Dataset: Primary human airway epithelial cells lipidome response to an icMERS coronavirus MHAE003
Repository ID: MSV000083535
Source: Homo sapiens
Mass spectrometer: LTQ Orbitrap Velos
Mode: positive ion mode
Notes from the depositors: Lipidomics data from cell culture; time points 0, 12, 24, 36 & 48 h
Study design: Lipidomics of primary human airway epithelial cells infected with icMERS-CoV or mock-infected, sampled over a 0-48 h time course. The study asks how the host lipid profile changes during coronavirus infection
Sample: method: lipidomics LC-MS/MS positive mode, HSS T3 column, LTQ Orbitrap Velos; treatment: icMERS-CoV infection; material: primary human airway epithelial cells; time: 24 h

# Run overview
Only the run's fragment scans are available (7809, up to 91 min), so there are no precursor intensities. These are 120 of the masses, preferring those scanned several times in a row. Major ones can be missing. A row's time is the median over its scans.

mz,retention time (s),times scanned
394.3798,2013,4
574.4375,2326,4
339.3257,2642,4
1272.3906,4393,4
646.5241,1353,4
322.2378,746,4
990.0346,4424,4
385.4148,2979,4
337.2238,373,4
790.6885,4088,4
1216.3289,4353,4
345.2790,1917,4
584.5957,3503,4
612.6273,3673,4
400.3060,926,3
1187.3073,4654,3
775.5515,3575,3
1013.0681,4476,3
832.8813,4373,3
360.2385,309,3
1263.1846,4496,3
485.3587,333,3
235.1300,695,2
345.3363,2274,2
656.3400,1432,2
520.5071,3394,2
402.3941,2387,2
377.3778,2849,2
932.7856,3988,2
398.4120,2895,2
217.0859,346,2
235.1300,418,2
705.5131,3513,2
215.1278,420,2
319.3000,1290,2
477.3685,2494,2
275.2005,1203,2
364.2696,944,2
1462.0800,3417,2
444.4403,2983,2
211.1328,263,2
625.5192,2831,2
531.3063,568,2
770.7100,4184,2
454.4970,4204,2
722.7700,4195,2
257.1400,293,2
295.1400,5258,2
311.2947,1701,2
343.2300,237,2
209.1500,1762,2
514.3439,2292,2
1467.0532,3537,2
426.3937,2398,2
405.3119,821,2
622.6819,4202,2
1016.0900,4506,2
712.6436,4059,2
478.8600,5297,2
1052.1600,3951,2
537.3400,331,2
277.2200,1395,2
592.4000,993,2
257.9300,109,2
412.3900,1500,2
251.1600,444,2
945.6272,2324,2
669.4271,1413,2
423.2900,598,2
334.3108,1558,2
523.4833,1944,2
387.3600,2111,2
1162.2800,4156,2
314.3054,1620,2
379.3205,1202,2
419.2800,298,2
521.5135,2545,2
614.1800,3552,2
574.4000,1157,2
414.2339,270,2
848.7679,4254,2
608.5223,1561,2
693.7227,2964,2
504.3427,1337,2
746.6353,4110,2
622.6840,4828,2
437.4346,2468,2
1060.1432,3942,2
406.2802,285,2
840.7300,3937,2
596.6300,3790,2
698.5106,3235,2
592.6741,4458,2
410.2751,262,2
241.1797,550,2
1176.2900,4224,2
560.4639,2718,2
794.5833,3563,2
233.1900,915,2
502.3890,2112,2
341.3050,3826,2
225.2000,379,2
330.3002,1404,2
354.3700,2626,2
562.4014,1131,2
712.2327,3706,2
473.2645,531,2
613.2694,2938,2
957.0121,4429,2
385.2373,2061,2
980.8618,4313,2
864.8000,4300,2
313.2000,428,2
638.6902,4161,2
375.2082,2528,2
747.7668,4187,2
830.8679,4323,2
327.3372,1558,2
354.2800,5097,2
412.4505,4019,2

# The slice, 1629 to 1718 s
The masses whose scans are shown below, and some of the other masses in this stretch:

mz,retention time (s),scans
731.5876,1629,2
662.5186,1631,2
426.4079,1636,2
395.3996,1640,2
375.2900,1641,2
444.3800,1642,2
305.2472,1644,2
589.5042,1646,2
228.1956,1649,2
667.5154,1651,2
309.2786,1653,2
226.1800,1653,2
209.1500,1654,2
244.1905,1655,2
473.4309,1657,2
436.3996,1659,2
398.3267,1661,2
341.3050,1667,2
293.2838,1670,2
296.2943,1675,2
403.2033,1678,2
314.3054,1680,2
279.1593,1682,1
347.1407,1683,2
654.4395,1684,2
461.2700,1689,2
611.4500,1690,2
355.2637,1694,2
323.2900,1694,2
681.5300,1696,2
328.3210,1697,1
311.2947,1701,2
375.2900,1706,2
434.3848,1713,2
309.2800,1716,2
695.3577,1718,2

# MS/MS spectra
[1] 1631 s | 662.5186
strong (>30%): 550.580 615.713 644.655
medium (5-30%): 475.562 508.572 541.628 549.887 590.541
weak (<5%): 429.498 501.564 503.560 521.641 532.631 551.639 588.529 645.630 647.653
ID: Likely inorganic or metal-containing ion. Estimated probability 0.80.

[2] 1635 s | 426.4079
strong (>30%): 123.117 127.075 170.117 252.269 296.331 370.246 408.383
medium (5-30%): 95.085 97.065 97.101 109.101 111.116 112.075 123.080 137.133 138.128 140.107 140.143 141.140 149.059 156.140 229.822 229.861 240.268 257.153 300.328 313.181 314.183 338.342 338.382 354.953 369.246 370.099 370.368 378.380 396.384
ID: Fragments with one fitting formula: 141.140 C8H17N2+, 140.143 C9H18N+, 138.128 C9H16N+, 137.133 C10H17+, 123.117 C9H15+, 111.116 C8H15+, 109.101 C8H13+, 97.101 C7H13+, 97.065 C6H9O+, 95.085 C7H11+. Formula: undetermined. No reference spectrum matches.

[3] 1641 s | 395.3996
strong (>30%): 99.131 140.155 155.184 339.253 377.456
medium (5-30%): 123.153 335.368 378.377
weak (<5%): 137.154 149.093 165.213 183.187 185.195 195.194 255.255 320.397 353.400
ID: Tentative composition C25H51N2O+. A better scan would help confirm this. Some main peaks are unassigned, so the spectrum may be mixed.

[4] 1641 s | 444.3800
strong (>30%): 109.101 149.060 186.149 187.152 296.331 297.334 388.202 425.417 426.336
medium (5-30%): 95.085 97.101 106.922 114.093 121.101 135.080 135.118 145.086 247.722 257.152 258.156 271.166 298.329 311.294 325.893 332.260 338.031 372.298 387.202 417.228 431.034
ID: Fragments with one fitting formula: 121.101 C9H13+, 109.101 C8H13+, 97.101 C7H13+, 95.085 C7H11+. Formula: undetermined. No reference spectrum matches.

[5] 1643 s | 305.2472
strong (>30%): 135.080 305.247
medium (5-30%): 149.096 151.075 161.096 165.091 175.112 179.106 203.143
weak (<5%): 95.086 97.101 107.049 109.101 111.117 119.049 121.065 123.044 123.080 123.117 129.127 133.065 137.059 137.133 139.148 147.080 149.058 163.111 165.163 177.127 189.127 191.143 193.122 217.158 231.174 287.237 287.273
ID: Composition C20H33O2+; not identified further. Estimated probability 1.00.
Assigned peaks:
- 305.247 precursor
- 287.237 C20H31O+ loss of H2O
- 217.158 C15H21O+ loss of C5H12O
- 203.143 C14H19O+
- 191.143 C13H19O+
- 189.127 C13H17O+
- 179.106 C11H15O2+
- 177.127 C12H17O+
- 175.112 C12H15O+
- 165.163 C12H21+
- 165.091 C10H13O2+
- 163.111 C11H15O+
- 161.096 C11H13O+
- 151.075 C9H11O2+
- 149.096 C10H13O+
- 147.080 C10H11O+
- 139.148 C10H19+
- 135.080 C9H11O+
- 133.065 C9H9O+
- 123.117 C9H15+
- 111.117 C8H15+
- 109.101 C8H13+
- 107.049 C7H7O+
- 97.101 C7H13+
- 95.086 C7H11+

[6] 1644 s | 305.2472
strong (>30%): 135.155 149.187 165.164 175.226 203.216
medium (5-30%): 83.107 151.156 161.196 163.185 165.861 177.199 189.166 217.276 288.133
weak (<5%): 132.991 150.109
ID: Composition C20H33O2+; not identified further. A better scan would help confirm this. Some main peaks are unassigned, so the spectrum may be mixed.

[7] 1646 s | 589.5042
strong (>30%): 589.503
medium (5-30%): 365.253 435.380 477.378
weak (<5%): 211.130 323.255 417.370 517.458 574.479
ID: Likely inorganic or metal-containing ion. A better scan would help confirm this. Estimated probability 0.78.

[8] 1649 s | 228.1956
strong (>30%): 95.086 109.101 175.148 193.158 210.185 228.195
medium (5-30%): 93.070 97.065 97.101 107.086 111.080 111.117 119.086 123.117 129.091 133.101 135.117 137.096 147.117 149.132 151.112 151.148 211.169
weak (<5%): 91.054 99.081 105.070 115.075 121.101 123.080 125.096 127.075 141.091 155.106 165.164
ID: Composition C13H26NO2+; not identified further. Estimated probability 1.00. Class: Fatty Acyls.
Assigned peaks:
- 228.195 precursor
- 211.169 C13H23O2+ loss of NH3
- 210.185 C13H24NO+ loss of H2O
- 193.158 C13H21O+ loss of H2O + NH3
- 175.148 C13H19+ loss of 2 H2O + NH3
- 151.148 C11H19+ loss of C2H7NO2
- 151.112 C10H15O+
- 149.132 C11H17+
- 147.117 C11H15+
- 135.117 C10H15+
- 133.101 C10H13+
- 129.091 C7H13O2+ loss of C6H13N
- 123.117 C9H15+
- 123.080 C8H11O+
- 121.101 C9H13+
- 119.086 C9H11+
- 115.075 C6H11O2+
- 111.117 C8H15+
- 111.080 C7H11O+
- 109.101 C8H13+
- 107.086 C8H11+
- 97.101 C7H13+
- 97.065 C6H9O+
- 95.086 C7H11+
- 93.070 C7H9+

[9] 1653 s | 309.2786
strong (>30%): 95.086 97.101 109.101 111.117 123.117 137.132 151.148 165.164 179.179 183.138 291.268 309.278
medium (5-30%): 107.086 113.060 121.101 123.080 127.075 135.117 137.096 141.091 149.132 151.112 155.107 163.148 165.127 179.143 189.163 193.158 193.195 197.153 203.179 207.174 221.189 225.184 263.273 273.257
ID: Composition C20H37O2+; not identified further. Estimated probability 1.00.
Assigned peaks:
- 309.278 precursor
- 291.268 C20H35O+ loss of H2O
- 273.257 C20H33+ loss of 2 H2O
- 263.273 C19H35+ loss of CH2O2
- 225.184 C14H25O2+ loss of C6H12
- 221.189 C15H25O+ loss of C5H12O
- 207.174 C14H23O+
- 197.153 C12H21O2+
- 193.195 C14H25+
- 193.158 C13H21O+
- 183.138 C11H19O2+
- 179.179 C13H23+
- 179.143 C12H19O+
- 165.164 C12H21+
- 165.127 C11H17O+
- 163.148 C12H19+
- 155.107 C9H15O2+
- 151.148 C11H19+
- 151.112 C10H15O+
- 149.132 C11H17+
- 141.091 C8H13O2+
- 137.132 C10H17+
- 137.096 C9H13O+
- 135.117 C10H15+
- 127.075 C7H11O2+
- 123.117 C9H15+
- 123.080 C8H11O+
- 121.101 C9H13+
- 113.060 C6H9O2+
- 111.117 C8H15+
- 109.101 C8H13+
- 107.086 C8H11+
- 97.101 C7H13+
- 95.086 C7H11+

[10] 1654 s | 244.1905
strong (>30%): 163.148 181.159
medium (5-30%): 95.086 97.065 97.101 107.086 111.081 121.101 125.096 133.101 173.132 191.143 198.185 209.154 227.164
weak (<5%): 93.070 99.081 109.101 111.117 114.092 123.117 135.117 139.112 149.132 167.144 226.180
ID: Composition C13H26NO3+; not identified further. Estimated probability 1.00.
Assigned peaks:
- 227.164 C13H23O3+ loss of NH3
- 209.154 C13H21O2+ loss of H2O + NH3
- 198.185 C12H24NO+ loss of CH2O2
- 191.143 C13H19O+ loss of 2 H2O + NH3
- 181.159 C12H21O+ loss of CH5NO2
- 173.132 C13H17+
- 163.148 C12H19+
- 133.101 C10H13+
- 125.096 C8H13O+
- 123.117 C9H15+
- 121.101 C9H13+
- 111.117 C8H15+
- 111.081 C7H11O+
- 109.101 C8H13+
- 107.086 C8H11+
- 97.101 C7H13+
- 97.065 C6H9O+
- 95.086 C7H11+
- 93.070 C7H9+

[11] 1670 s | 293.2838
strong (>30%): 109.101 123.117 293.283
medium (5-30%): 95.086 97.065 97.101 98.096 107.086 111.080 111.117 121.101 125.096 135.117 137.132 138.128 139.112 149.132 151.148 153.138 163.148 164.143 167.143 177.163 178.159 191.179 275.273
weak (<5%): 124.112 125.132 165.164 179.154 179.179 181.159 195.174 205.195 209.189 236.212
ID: Composition C20H37O+; not identified further. Estimated probability 1.00.
Assigned peaks:
- 293.283 precursor
- 275.273 C20H35+ loss of H2O
- 209.189 C14H25O+ loss of C6H12
- 205.195 C15H25+ loss of C5H12O
- 195.174 C13H23O+ loss of C7H14
- 191.179 C14H23+
- 181.159 C12H21O+
- 179.179 C13H23+
- 177.163 C13H21+
- 167.143 C11H19O+
- 165.164 C12H21+
- 163.148 C12H19+
- 151.148 C11H19+
- 149.132 C11H17+
- 139.112 C9H15O+
- 137.132 C10H17+
- 135.117 C10H15+
- 125.132 C9H17+
- 125.096 C8H13O+
- 123.117 C9H15+
- 121.101 C9H13+
- 111.117 C8H15+
- 111.080 C7H11O+
- 109.101 C8H13+
- 107.086 C8H11+
- 97.101 C7H13+
- 97.065 C6H9O+
- 95.086 C7H11+

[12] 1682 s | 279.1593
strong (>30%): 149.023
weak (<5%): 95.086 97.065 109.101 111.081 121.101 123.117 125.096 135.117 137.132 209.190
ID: [M+H]+ of C16H22O4. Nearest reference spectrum Dibutyl phthalate, CCCCOC(=O)c1ccccc1C(=O)OCCCC; the fit is partial, so an isomer is as likely. Class: Benzenoids > Benzene and substituted derivatives.
Assigned peaks:
- 149.023 C8H5O3+
- 137.132 C10H17+
- 135.117 C10H15+
- 125.096 C8H13O+
- 123.117 C9H15+
- 121.101 C9H13+
- 109.101 C8H13+
- 95.086 C7H11+

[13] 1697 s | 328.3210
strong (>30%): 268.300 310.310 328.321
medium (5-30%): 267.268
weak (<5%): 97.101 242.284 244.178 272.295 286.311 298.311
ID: Ion C20H42NO2+, likely [M+H]+ of C20H41NO2; structure open. Estimated probability 0.86.
Assigned peaks:
- 328.321 precursor
- 310.310 C20H40NO+ loss of H2O
- 268.300 C18H38N+ loss of C2H4O2
- 267.268 C18H35O+ loss of C2H7NO
Ranked candidates for C20H41NO2 [M+H]+:
- N-[(2S,3R)-3-hydroxyoctadecan-2-yl]acetamide, CCCCCCCCCCCCCCCC(O)C(C)NC(C)=O, p=0.10
- N-(18-hydroxyoctadecyl)acetamide, CC(=O)NCCCCCCCCCCCCCCCCCCO, p=0.07
- NAE 18:0, CCCCCCCCCCCCCCCCCC(=O)NCCO, p=0.04
- not listed, p=0.79

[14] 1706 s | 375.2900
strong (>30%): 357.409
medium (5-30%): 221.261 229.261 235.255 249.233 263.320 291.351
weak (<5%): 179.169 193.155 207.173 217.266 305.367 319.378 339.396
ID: Tentative composition C24H39O3+. A better scan would help confirm this. Some main peaks are unassigned, so the spectrum may be mixed.

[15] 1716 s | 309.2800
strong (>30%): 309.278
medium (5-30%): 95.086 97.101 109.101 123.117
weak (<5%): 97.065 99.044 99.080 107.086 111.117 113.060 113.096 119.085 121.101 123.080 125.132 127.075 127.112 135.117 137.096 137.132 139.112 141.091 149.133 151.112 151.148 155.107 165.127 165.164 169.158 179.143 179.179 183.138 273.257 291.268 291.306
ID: Composition C20H37O2+; not identified further. Estimated probability 1.00.
Assigned peaks:
- 309.278 precursor
- 291.268 C20H35O+ loss of H2O
- 273.257 C20H33+ loss of 2 H2O
- 183.138 C11H19O2+
- 179.179 C13H23+
- 179.143 C12H19O+
- 169.158 C11H21O+
- 165.164 C12H21+
- 165.127 C11H17O+
- 155.107 C9H15O2+
- 151.148 C11H19+
- 151.112 C10H15O+
- 149.133 C11H17+
- 141.091 C8H13O2+
- 139.112 C9H15O+
- 137.132 C10H17+
- 137.096 C9H13O+
- 135.117 C10H15+
- 127.112 C8H15O+
- 127.075 C7H11O2+
- 125.132 C9H17+
- 123.117 C9H15+
- 123.080 C8H11O+
- 121.101 C9H13+
- 119.085 C9H11+
- 113.096 C7H13O+
- 113.060 C6H9O2+
- 111.117 C8H15+
- 109.101 C8H13+
- 107.086 C8H11+
- 99.080 C6H11O+
- 99.044 C5H7O2+
- 97.101 C7H13+
- 97.065 C6H9O+
- 95.086 C7H11+

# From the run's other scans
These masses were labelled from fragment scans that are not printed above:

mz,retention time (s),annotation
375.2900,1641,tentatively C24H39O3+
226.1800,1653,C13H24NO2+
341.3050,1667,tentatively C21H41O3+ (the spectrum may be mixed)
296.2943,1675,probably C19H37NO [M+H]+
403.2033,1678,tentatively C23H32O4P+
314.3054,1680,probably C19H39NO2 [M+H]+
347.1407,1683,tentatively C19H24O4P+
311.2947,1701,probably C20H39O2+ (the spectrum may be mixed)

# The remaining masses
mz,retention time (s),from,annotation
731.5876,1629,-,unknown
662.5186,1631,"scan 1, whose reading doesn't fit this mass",unknown
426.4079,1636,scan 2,unknown
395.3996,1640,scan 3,tentatively C25H51N2O+ (the spectrum may be mixed)
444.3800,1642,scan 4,unknown
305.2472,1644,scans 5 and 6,C20H33O2+
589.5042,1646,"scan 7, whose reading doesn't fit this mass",unknown
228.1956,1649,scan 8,C13H26NO2+
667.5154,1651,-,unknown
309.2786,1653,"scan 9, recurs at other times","C20H37O2+ (perhaps background, or a peak's tail)"
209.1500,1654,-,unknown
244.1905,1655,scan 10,C13H26NO3+
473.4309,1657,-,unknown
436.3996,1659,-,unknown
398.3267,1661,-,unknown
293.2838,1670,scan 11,C20H37O+
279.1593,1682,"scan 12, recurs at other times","tentatively Dibutyl phthalate or an isomer, C16H22O4 [M+H]+, usually a lab contaminant (perhaps background, or a peak's tail)"
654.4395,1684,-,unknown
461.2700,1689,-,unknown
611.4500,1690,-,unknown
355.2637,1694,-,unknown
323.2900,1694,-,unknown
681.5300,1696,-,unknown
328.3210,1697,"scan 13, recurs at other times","probably C20H41NO2 [M+H]+ (perhaps background, or a peak's tail)"
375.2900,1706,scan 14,tentatively C24H39O3+ (the spectrum may be mixed)
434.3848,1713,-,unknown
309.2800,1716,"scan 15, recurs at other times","C20H37O2+ (perhaps background, or a peak's tail)"
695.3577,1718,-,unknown